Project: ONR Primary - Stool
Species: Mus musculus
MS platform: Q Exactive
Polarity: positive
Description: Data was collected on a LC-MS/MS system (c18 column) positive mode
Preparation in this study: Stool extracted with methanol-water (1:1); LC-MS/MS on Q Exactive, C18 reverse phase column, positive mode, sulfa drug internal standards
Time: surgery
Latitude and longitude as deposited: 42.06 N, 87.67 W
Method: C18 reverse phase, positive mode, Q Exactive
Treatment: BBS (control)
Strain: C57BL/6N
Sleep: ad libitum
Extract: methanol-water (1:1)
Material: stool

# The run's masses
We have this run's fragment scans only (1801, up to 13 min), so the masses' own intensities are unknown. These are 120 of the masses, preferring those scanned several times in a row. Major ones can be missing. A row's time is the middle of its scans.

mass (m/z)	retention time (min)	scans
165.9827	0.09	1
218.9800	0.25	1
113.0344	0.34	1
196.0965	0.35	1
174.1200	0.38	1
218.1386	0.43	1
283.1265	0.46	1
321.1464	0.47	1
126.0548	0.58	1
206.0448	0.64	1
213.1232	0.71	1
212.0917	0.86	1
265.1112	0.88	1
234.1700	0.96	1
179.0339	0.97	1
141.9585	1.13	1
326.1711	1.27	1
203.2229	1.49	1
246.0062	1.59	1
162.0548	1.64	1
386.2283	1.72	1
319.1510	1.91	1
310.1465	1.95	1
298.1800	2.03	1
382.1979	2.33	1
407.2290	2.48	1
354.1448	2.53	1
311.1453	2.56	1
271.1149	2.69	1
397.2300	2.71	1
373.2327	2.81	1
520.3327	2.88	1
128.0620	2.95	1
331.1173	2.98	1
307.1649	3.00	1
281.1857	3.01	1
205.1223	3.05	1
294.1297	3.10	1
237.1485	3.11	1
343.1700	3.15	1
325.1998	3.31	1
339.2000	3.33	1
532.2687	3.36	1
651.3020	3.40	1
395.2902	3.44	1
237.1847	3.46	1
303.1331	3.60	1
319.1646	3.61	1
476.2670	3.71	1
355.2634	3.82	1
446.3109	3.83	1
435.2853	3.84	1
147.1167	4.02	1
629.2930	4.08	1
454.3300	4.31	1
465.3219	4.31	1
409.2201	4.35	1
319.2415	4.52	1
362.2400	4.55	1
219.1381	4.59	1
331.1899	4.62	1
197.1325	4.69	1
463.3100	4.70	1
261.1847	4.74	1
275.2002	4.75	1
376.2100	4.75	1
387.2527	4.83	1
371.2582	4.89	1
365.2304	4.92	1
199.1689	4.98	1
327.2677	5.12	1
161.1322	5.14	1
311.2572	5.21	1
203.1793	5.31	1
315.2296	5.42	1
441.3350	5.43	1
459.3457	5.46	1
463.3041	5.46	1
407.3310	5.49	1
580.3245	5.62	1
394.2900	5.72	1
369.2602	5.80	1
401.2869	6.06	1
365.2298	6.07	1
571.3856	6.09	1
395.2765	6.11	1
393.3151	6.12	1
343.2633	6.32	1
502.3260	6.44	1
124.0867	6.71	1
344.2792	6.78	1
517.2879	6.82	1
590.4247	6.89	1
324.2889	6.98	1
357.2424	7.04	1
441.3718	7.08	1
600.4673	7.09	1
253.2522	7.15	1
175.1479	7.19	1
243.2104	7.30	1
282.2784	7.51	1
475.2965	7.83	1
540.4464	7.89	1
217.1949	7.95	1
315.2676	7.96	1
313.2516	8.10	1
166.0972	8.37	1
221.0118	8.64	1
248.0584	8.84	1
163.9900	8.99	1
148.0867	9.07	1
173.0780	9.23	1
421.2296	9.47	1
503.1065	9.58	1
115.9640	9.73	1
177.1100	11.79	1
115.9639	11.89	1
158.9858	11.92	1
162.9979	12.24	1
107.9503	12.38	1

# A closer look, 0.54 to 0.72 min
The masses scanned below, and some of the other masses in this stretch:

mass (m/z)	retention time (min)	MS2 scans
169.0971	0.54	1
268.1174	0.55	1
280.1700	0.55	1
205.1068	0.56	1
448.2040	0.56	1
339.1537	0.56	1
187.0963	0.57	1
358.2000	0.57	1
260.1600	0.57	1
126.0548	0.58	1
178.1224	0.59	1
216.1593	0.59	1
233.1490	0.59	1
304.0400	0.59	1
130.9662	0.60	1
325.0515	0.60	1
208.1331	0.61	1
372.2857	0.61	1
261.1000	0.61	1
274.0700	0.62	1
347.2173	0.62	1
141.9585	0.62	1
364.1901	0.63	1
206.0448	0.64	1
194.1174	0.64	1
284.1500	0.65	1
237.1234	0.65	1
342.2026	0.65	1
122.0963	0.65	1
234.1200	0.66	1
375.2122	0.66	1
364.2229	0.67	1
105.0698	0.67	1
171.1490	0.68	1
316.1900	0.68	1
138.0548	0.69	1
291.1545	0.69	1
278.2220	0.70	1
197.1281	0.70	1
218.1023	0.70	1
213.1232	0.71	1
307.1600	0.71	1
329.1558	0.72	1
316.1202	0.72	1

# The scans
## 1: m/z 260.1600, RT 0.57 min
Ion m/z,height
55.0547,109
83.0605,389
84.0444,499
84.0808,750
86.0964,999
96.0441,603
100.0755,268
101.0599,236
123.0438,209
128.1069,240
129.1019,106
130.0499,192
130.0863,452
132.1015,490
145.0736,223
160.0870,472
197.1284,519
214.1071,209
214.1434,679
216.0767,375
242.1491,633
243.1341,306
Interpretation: Ion C11H22N3O4+, likely [M+H]+ of C11H21N3O4; structure open. Likely class: Carboxylic acids and derivatives.
Peak assignments:
  55.0547 = C4H7+
  83.0605 = C4H7N2+
  84.0444 = C4H6NO+
  84.0808 = C5H10N+
  86.0964 = C5H12N+
  96.0441 = C5H6NO+
  100.0755 = C5H10NO+
  101.0599 = C5H9O2+
  123.0438 = C7H7O2+
  128.1069 = C7H14NO+
  129.1019 = C6H13N2O+
  130.0499 = C5H8NO3+
  130.0863 = C6H12NO2+
  132.1015 = C6H14NO2+
  160.0870 = C9H10N3+
  197.1284 = C10H17N2O2+ loss of CH5NO2
  214.1071 = C10H16NO4+ loss of CH6N2
  242.1491 = C11H20N3O3+ loss of H2O
  243.1341 = C11H19N2O4+ loss of NH3

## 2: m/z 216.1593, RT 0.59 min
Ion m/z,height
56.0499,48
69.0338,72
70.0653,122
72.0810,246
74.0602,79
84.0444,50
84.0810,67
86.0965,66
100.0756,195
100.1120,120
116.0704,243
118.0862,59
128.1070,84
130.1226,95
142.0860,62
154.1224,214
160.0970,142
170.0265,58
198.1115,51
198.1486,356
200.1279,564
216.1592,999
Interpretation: Ion C11H22NO3+, likely [M+H]+ of C11H21NO3; structure open.
Ranked candidates for C11H21NO3 [M+H]+:
  CCC=CCCCNC(C(=O)O)C(C)O 0.06
  Val-C6:0, CCCCCC(=O)NC(C(=O)O)C(C)C 0.04
  CC(=O)CC(C)NC(CC(C)C)C(=O)O 0.04
  something else 0.86
Peak assignments:
  56.0499 = C3H6N+
  69.0338 = C4H5O+
  70.0653 = C4H8N+
  72.0810 = C4H10N+
  74.0602 = C3H8NO+
  84.0444 = C4H6NO+
  84.0810 = C5H10N+
  86.0965 = C5H12N+
  100.0756 = C5H10NO+
  100.1120 = C6H14N+
  116.0704 = C5H10NO2+
  118.0862 = C5H12NO2+ loss of C6H10O
  128.1070 = C7H14NO+ loss of C4H8O2
  130.1226 = C7H16NO+ loss of C4H6O2
  142.0860 = C7H12NO2+ loss of C4H10O
  154.1224 = C9H16NO+ loss of C2H6O2
  160.0970 = C7H14NO3+ loss of C4H8
  198.1486 = C11H20NO2+ loss of H2O
  200.1279 = C10H18NO3+ loss of CH4
  216.1592 = C11H22NO3+ (precursor)

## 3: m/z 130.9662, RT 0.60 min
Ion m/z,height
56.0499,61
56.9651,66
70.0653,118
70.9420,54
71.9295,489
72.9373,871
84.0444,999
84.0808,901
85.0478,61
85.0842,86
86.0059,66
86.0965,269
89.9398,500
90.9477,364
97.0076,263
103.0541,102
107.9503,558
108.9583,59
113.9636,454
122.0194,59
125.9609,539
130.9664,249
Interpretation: Reads as inorganic or metal-containing ion.

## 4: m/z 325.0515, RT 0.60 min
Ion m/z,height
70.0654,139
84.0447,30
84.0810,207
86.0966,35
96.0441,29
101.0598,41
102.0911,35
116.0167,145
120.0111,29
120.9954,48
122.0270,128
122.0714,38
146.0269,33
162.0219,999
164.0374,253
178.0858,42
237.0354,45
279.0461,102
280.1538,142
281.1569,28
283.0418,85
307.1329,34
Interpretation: Level 3: C10H16N2O6S2 | [M+H]+ | N,N'-Diacetyl-L-cystine or isomer | CC(=O)NC(CSSCC(NC(C)=O)C(=O)O)C(=O)O. Belongs to Carboxylic acids and derivatives.
Peak assignments:
  116.0167 = C4H6NOS+
  120.9954 = C3H5O3S+
  122.0270 = C3H8NO2S+
  162.0219 = C5H8NO3S+
  164.0374 = C5H10NO3S+
  237.0354 = C7H13N2O3S2+ loss of C3H4O3
  279.0461 = C9H15N2O4S2+ loss of CH2O2
  283.0418 = C8H15N2O5S2+ loss of C2H2O

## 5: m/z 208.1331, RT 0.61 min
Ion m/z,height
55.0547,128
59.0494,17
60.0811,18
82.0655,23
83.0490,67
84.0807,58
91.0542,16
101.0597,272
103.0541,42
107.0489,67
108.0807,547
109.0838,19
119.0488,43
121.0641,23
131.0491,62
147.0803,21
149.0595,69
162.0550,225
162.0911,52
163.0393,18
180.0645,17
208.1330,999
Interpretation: The ion is C12H18NO2+.
Peak assignments:
  55.0547 = C4H7+
  82.0655 = C5H8N+
  83.0490 = C5H7O+
  84.0807 = C5H10N+
  101.0597 = C5H9O2+
  103.0541 = C8H7+
  107.0489 = C7H7O+
  108.0807 = C7H10N+
  119.0488 = C8H7O+ loss of C4H11NO
  121.0641 = C8H9O+ loss of C4H9NO
  131.0491 = C9H7O+
  149.0595 = C9H9O2+ loss of C3H9N
  162.0911 = C10H12NO+ loss of C2H6O
  208.1330 = C12H18NO2+ (precursor)

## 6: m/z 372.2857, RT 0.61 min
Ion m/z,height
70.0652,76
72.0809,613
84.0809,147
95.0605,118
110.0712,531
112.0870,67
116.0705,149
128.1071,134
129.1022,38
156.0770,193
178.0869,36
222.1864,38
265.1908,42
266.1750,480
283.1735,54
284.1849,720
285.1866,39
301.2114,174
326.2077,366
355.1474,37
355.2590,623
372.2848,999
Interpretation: Best ion formula, uncertain: C19H38N3O4+.
Peak assignments:
  70.0652 = C4H8N+
  72.0809 = C4H10N+
  84.0809 = C5H10N+
  95.0605 = C5H7N2+
  110.0712 = C5H8N3+
  112.0870 = C5H10N3+
  116.0705 = C5H10NO2+
  128.1071 = C7H14NO+
  129.1022 = C6H13N2O+
  156.0770 = C6H10N3O2+
  178.0869 = C10H12NO2+
  284.1849 = C15H26NO4+ loss of C4H12N2
  301.2114 = C15H29N2O4+ loss of C4H9N
  355.2590 = C19H35N2O4+ loss of NH3
  372.2848 = C19H38N3O4+ (precursor)

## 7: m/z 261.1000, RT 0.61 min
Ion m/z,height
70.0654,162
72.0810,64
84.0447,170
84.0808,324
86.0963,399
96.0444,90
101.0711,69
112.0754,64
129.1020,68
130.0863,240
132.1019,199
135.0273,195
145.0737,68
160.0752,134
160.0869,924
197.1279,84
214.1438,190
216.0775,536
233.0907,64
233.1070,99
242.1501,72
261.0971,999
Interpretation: Small ions: 160.0869 C9H10N3+, 132.1019 C6H14NO2+, 130.0863 C6H12NO2+, 129.1020 C6H13N2O+, 112.0754 C6H10NO+, 101.0711 C4H9N2O+, 96.0444 C5H6NO+, 86.0963 C5H12N+, 84.0808 C5H10N+, 84.0447 C4H6NO+, 72.0810 C4H10N+, 70.0654 C4H8N+. Possible markers: 86.0963 (leucine or isoleucine immonium), 84.0808 (lysine or pipecolate immonium), 84.0447 (glutamate or glutamine fragment). Formula: undetermined. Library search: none.

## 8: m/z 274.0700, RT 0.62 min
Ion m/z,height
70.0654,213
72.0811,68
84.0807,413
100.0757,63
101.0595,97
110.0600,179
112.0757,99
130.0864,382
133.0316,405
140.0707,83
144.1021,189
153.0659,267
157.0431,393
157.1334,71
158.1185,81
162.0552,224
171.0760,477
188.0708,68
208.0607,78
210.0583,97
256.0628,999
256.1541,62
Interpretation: Small ions: 171.0760 C7H11N2O3+, 153.0659 C7H9N2O2+, 140.0707 C7H10NO2+, 130.0864 C6H12NO2+, 112.0757 C6H10NO+, 110.0600 C6H8NO+, 101.0595 C5H9O2+, 100.0757 C5H10NO+, 84.0807 C5H10N+, 72.0811 C4H10N+, 70.0654 C4H8N+. Possible markers: 84.0807 (lysine or pipecolate immonium), 70.0654 (proline immonium). Formula: undetermined. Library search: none.

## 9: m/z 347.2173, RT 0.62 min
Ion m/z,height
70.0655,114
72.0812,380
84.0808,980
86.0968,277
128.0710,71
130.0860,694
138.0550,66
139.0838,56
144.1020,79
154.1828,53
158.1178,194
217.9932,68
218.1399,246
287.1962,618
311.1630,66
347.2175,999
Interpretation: Ion C16H31N2O6+, likely [M+H]+ of C16H30N2O6; structure open. Likely class: Carboxylic acids and derivatives.
Peak assignments:
  70.0655 = C4H8N+
  72.0812 = C4H10N+
  84.0808 = C5H10N+
  86.0968 = C5H12N+
  128.0710 = C6H10NO2+
  130.0860 = C6H12NO2+
  138.0550 = C7H8NO2+
  144.1020 = C7H14NO2+
  158.1178 = C8H16NO2+
  287.1962 = C14H27N2O4+ loss of C2H4O2
  347.2175 = C16H31N2O6+ (precursor)

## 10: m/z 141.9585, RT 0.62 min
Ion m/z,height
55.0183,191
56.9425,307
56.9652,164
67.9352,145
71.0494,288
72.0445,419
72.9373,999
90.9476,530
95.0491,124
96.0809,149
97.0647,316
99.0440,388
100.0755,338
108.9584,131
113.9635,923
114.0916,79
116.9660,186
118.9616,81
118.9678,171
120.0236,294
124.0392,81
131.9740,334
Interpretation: Reads as inorganic or metal-containing ion.

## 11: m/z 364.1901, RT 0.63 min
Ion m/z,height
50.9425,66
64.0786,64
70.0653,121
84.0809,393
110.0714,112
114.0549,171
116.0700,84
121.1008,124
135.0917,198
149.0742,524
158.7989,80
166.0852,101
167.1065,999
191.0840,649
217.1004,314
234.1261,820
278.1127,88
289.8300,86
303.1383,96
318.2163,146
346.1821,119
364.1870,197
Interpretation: Small ions: 135.0917 C8H11N2+, 121.1008 C9H13+, 116.0700 C5H10NO2+, 114.0549 C5H8NO2+, 110.0714 C5H8N3+, 84.0809 C5H10N+, 70.0653 C4H8N+. Possible markers: 84.0809 (lysine or pipecolate immonium). Formula: undetermined. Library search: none.

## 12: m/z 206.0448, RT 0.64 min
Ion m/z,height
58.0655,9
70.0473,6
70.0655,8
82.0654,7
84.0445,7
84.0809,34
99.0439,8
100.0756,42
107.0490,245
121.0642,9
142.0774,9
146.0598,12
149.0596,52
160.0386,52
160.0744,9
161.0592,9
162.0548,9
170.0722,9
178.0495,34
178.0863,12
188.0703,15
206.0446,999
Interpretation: Ion C10H8NO4+, likely [M+H]+ of C10H7NO4; structure open.
Ranked candidates for C10H7NO4 [M+H]+:
  xanthurenic acid, O=C(O)c1cc(O)c2cccc(O)c2n1 0.06
  6-hydroxykynurenic acid, O=C(O)c1cc(=O)c2cc(O)ccc2[nH]1 0.04
  something else 0.90
Peak assignments:
  107.0490 = C7H7O+ loss of C3HNO3
  160.0386 = C9H6NO2+ loss of CH2O2
  178.0495 = C9H8NO3+ loss of CO
  206.0446 = C10H8NO4+ (precursor)

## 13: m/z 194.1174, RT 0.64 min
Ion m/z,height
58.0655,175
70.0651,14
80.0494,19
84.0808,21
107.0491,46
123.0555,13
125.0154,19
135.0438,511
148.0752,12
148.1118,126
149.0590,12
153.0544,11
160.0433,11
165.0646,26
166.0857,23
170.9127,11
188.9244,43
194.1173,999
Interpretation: Tentatively (4-carboxyphenyl)methyl-trimethylazanium, C[N+](C)(C)Cc1ccc(C(=O)O)cc1 or a related isomer (C11H16NO2, [M]+).
Ranked candidates for C11H16NO2 [M]+:
  (4-carboxyphenyl)methyl-trimethylazanium, C[N+](C)(C)Cc1ccc(C(=O)O)cc1 0.48
  (3-carboxyphenyl)methyl-trimethylazanium, C[N+](C)(C)Cc1cccc(C(=O)O)c1 0.06
  something else 0.46
Peak assignments:
  58.0655 = C3H8N+
  84.0808 = C5H10N+
  107.0491 = C7H7O+ loss of C4H9NO
  135.0438 = C8H7O2+ loss of C3H9N
  148.1118 = C10H14N+ loss of CH2O2
  166.0857 = C9H12NO2+ loss of C2H4
  194.1173 = C11H16NO2+ (precursor)

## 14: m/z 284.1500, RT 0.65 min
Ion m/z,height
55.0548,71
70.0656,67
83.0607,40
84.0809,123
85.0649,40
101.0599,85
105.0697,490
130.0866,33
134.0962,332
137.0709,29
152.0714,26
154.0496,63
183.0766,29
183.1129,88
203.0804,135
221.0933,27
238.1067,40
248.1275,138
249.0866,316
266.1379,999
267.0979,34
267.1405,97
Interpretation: Ion C14H22NO5+, likely [M+H]+ of C14H21NO5; structure open.
Peak assignments:
  55.0548 = C4H7+
  70.0656 = C4H8N+
  84.0809 = C5H10N+
  101.0599 = C5H9O2+
  105.0697 = C8H9+
  134.0962 = C9H12N+
  154.0496 = C7H8NO3+
  248.1275 = C14H18NO3+ loss of 2 H2O
  266.1379 = C14H20NO4+ loss of H2O

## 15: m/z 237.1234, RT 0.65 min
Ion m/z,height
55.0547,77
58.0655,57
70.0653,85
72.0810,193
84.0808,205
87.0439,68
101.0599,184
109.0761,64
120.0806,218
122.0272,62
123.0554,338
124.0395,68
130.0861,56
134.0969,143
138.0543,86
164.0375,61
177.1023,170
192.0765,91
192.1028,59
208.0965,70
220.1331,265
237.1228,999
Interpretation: Ion C12H17N2O3+, likely [M+H]+ of C12H16N2O3; structure open. A better scan would help confirm this.
Peak assignments:
  55.0547 = C4H7+
  58.0655 = C3H8N+
  70.0653 = C4H8N+
  72.0810 = C4H10N+
  84.0808 = C5H10N+
  87.0439 = C4H7O2+
  101.0599 = C5H9O2+
  109.0761 = C6H9N2+
  120.0806 = C8H10N+
  123.0554 = C6H7N2O+
  124.0395 = C6H6NO2+
  130.0861 = C6H12NO2+
  134.0969 = C9H12N+
  138.0543 = C7H8NO2+ loss of C5H9NO
  177.1023 = C10H13N2O+ loss of C2H4O2
  208.0965 = C11H14NO3+ loss of CH3N
  237.1228 = C12H17N2O3+ (precursor)

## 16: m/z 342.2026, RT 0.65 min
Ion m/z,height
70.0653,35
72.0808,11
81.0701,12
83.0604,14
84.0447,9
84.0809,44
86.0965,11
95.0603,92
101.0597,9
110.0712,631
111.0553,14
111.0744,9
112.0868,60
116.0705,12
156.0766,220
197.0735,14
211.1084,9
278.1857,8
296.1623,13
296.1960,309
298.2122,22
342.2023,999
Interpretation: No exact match. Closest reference: a known compound, CCCCCCCCC(=O)NC(Cc1c[nH]cn1)C(=O)O ([M+H]+ 296.1969), shifted by +46.0055 (+CH2O2). 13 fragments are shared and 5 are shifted. Formula C16H27N3O5, [M+H]+. The scaffold is a hypothesis.
Peak assignments:
  70.0653 = C4H8N+
  72.0808 = C4H10N+
  81.0701 = C6H9+
  83.0604 = C4H7N2+
  84.0447 = C4H6NO+
  84.0809 = C5H10N+
  86.0965 = C5H12N+
  95.0603 = C5H7N2+
  101.0597 = C5H9O2+
  110.0712 = C5H8N3+
  111.0553 = C5H7N2O+
  112.0868 = C5H10N3+
  116.0705 = C5H10NO2+
  156.0766 = C6H10N3O2+
  278.1857 = C15H24N3O2+ loss of CH2O2 + H2O
  296.1960 = C15H26N3O3+ loss of CH2O2
  298.2122 = C15H28N3O3+ loss of CO2
  342.2023 = C16H28N3O5+ (precursor)

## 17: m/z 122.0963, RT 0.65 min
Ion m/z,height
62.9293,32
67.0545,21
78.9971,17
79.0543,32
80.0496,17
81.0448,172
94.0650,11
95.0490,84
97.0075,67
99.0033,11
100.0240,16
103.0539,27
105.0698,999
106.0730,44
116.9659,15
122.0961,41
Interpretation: The ion is C8H12N+. Likely class: Benzene and substituted derivatives.
Peak assignments:
  105.0698 = C8H9+ loss of NH3
  122.0961 = C8H12N+ (precursor)

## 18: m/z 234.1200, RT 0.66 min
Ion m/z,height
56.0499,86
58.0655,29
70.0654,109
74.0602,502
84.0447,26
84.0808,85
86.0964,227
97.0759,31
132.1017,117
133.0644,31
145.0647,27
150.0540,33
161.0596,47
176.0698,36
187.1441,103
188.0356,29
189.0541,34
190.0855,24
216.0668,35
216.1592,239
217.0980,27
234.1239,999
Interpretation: Small ions: 132.1017 C6H14NO2+, 97.0759 C5H9N2+, 86.0964 C5H12N+, 84.0808 C5H10N+, 84.0447 C4H6NO+, 74.0602 C3H8NO+, 70.0654 C4H8N+, 58.0655 C3H8N+, 56.0499 C3H6N+. Possible markers: 86.0964 (leucine or isoleucine immonium), 84.0808 (lysine or pipecolate immonium), 70.0654 (proline immonium). Formula: undetermined. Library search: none.

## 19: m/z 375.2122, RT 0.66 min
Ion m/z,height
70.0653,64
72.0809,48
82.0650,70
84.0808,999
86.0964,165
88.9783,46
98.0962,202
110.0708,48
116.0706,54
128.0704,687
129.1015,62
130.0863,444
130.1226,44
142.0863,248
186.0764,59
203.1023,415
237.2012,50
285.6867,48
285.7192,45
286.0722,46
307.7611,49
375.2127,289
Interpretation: Best ion formula, uncertain: C17H31N2O7+. Another ion of the same compound would help confirm this.
Peak assignments:
  70.0653 = C4H8N+
  72.0809 = C4H10N+
  82.0650 = C5H8N+
  84.0808 = C5H10N+
  86.0964 = C5H12N+
  98.0962 = C6H12N+
  116.0706 = C5H10NO2+
  128.0704 = C6H10NO2+
  129.1015 = C6H13N2O+
  130.0863 = C6H12NO2+
  130.1226 = C7H16NO+
  142.0863 = C7H12NO2+
  186.0764 = C8H12NO4+
  203.1023 = C8H15N2O4+
  375.2127 = C17H31N2O7+ (precursor)

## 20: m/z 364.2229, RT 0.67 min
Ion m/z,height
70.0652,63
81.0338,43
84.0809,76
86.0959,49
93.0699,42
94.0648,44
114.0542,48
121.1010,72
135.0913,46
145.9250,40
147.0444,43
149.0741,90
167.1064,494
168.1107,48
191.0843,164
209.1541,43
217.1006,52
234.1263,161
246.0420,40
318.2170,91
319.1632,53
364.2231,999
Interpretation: Best ion formula, uncertain: C19H30N3O4+. A better scan would help confirm this.
Peak assignments:
  70.0652 = C4H8N+
  81.0338 = C5H5O+
  84.0809 = C5H10N+
  86.0959 = C5H12N+
  93.0699 = C7H9+
  94.0648 = C6H8N+
  114.0542 = C5H8NO2+
  121.1010 = C9H13+
  135.0913 = C8H11N2+
  147.0444 = C9H7O2+
  167.1064 = C10H15O2+
  209.1541 = C13H21O2+
  217.1006 = C17H13+
  318.2170 = C18H28N3O2+ loss of CH2O2
  364.2231 = C19H30N3O4+ (precursor)

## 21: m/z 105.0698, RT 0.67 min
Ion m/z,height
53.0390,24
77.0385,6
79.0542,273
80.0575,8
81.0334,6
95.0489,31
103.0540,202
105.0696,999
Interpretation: The ion is C8H9+.
Peak assignments:
  53.0390 = C4H5+ loss of C4H4
  79.0542 = C6H7+ loss of C2H2
  105.0696 = C8H9+ (precursor)

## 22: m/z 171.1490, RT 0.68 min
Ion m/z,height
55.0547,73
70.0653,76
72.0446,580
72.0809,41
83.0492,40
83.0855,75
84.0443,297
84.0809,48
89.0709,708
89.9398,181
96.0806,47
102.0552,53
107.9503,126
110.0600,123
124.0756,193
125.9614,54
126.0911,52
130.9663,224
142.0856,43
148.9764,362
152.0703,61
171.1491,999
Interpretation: Tentatively 3-Cyclohexyl-1,1-dimethylurea, CN(C)C(=O)NC1CCCCC1 (C9H18N2O, [M+H]+).
Ranked candidates for C9H18N2O [M+H]+:
  3-Cyclohexyl-1,1-dimethylurea, CN(C)C(=O)NC1CCCCC1 0.56
  something else 0.44
Peak assignments:
  55.0547 = C4H7+
  70.0653 = C4H8N+
  72.0446 = C3H6NO+ loss of C6H13N
  72.0809 = C4H10N+ loss of C5H9NO
  83.0492 = C5H7O+ loss of C4H12N2
  83.0855 = C6H11+ loss of C3H8N2O
  84.0443 = C4H6NO+ loss of C5H13N
  84.0809 = C5H10N+ loss of C4H9NO
  89.0709 = C3H9N2O+ loss of C6H10
  96.0806 = C6H10N+ loss of C3H9NO
  126.0911 = C7H12NO+ loss of C2H7N
  171.1491 = C9H19N2O+ (precursor)

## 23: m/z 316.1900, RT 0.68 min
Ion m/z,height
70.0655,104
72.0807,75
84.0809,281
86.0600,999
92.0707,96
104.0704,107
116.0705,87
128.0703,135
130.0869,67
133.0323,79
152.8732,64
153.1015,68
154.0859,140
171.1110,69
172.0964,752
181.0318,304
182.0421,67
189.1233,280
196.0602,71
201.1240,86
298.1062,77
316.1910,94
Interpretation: Small ions: 172.0964 C8H14NO3+, 154.0859 C8H12NO2+, 128.0703 C6H10NO2+, 116.0705 C5H10NO2+, 104.0704 C4H10NO2+, 92.0707 C3H10NO2+, 86.0600 C4H8NO+, 84.0809 C5H10N+, 72.0807 C4H10N+, 70.0655 C4H8N+. Possible markers: 84.0809 (lysine or pipecolate immonium). Formula: undetermined. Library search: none.

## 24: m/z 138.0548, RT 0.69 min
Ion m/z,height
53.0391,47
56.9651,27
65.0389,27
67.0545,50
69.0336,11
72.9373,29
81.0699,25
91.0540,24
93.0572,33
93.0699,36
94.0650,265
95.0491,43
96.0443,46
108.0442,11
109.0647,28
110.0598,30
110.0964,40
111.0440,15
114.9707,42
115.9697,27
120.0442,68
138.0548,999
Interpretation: The ion is C7H8NO2+.
Peak assignments:
  53.0391 = C4H5+ loss of C3H3NO2
  65.0389 = C5H5+ loss of C2H3NO2
  67.0545 = C5H7+ loss of C2HNO2
  69.0336 = C4H5O+ loss of C3H3NO
  93.0572 = C6H7N+•
  94.0650 = C6H8N+ loss of CO2
  95.0491 = C6H7O+ loss of HNCO
  96.0443 = C5H6NO+ loss of C2H2O
  108.0442 = C6H6NO+ loss of CH2O
  110.0598 = C6H8NO+ loss of CO
  111.0440 = C6H7O2+ loss of HCN
  120.0442 = C7H6NO+ loss of H2O
  138.0548 = C7H8NO2+ (precursor)

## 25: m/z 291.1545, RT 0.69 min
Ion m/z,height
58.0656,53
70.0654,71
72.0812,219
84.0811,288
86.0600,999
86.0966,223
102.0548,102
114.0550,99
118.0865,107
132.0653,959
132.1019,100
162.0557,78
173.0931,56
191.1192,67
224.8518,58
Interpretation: Ion C12H23N2O6+, likely [M+H]+ of C12H22N2O6; structure open. Likely class: Carboxylic acids and derivatives.
Ranked candidates for C12H22N2O6 [M+H]+:
  CCC(C)C(NC(=O)CNC(C(=O)O)C(C)O)C(=O)O (in silico) 0.07
  CC(C)CC(NC(=O)CNC(C(=O)O)C(C)O)C(=O)O (in silico) 0.06
  something else 0.87
Peak assignments:
  58.0656 = C3H8N+
  70.0654 = C4H8N+
  72.0812 = C4H10N+
  84.0811 = C5H10N+
  86.0600 = C4H8NO+
  86.0966 = C5H12N+
  102.0548 = C4H8NO2+
  114.0550 = C5H8NO2+
  118.0865 = C5H12NO2+
  132.0653 = C5H10NO3+
  132.1019 = C6H14NO2+
  162.0557 = C9H8NO2+

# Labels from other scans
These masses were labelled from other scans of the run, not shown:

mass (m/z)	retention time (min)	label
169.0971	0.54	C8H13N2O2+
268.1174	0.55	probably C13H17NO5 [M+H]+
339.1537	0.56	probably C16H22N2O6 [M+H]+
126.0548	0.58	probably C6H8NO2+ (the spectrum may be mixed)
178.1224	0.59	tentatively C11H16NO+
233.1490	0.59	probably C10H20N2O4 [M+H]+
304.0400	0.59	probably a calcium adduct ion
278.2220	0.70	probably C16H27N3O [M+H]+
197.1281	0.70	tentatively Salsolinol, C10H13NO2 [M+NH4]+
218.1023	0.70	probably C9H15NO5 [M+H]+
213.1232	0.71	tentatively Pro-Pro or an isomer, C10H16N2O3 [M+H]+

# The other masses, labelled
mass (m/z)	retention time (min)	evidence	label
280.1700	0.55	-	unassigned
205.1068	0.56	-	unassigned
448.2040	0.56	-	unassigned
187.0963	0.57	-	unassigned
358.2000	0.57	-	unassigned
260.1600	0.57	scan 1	probably C11H21N3O4 [M+H]+
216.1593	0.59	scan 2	probably C11H21NO3 [M+H]+
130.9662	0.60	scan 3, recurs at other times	probably an inorganic or metal-containing ion (perhaps background, or a peak's tail)
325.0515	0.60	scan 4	tentatively N,N'-Diacetyl-L-cystine or an isomer, C10H16N2O6S2 [M+H]+
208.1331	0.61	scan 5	C12H18NO2+
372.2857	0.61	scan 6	tentatively C19H38N3O4+
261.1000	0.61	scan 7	unassigned
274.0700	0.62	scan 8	unassigned
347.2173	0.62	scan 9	probably C16H30N2O6 [M+H]+
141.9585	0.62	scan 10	probably an inorganic or metal-containing ion
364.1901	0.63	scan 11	unassigned
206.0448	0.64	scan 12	probably C10H7NO4 [M+H]+
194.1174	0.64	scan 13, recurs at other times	tentatively (4-carboxyphenyl)methyl-trimethylazanium or an isomer, C11H16NO2 [M]+, usually a lab contaminant (perhaps background, or a peak's tail)
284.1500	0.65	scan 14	probably C14H21NO5 [M+H]+
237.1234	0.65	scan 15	probably C12H16N2O3 [M+H]+
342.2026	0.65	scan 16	probably C16H27N3O5 [M+H]+
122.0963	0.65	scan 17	C8H12N+
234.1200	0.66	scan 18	unassigned
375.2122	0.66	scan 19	tentatively C17H31N2O7+
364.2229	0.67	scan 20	tentatively C19H30N3O4+
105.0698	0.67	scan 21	C8H9+
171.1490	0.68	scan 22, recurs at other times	tentatively 3-Cyclohexyl-1,1-dimethylurea, C9H18N2O [M+H]+ (perhaps background, or a peak's tail)
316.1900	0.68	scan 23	unassigned
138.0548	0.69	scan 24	C7H8NO2+
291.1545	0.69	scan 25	probably C12H22N2O6 [M+H]+
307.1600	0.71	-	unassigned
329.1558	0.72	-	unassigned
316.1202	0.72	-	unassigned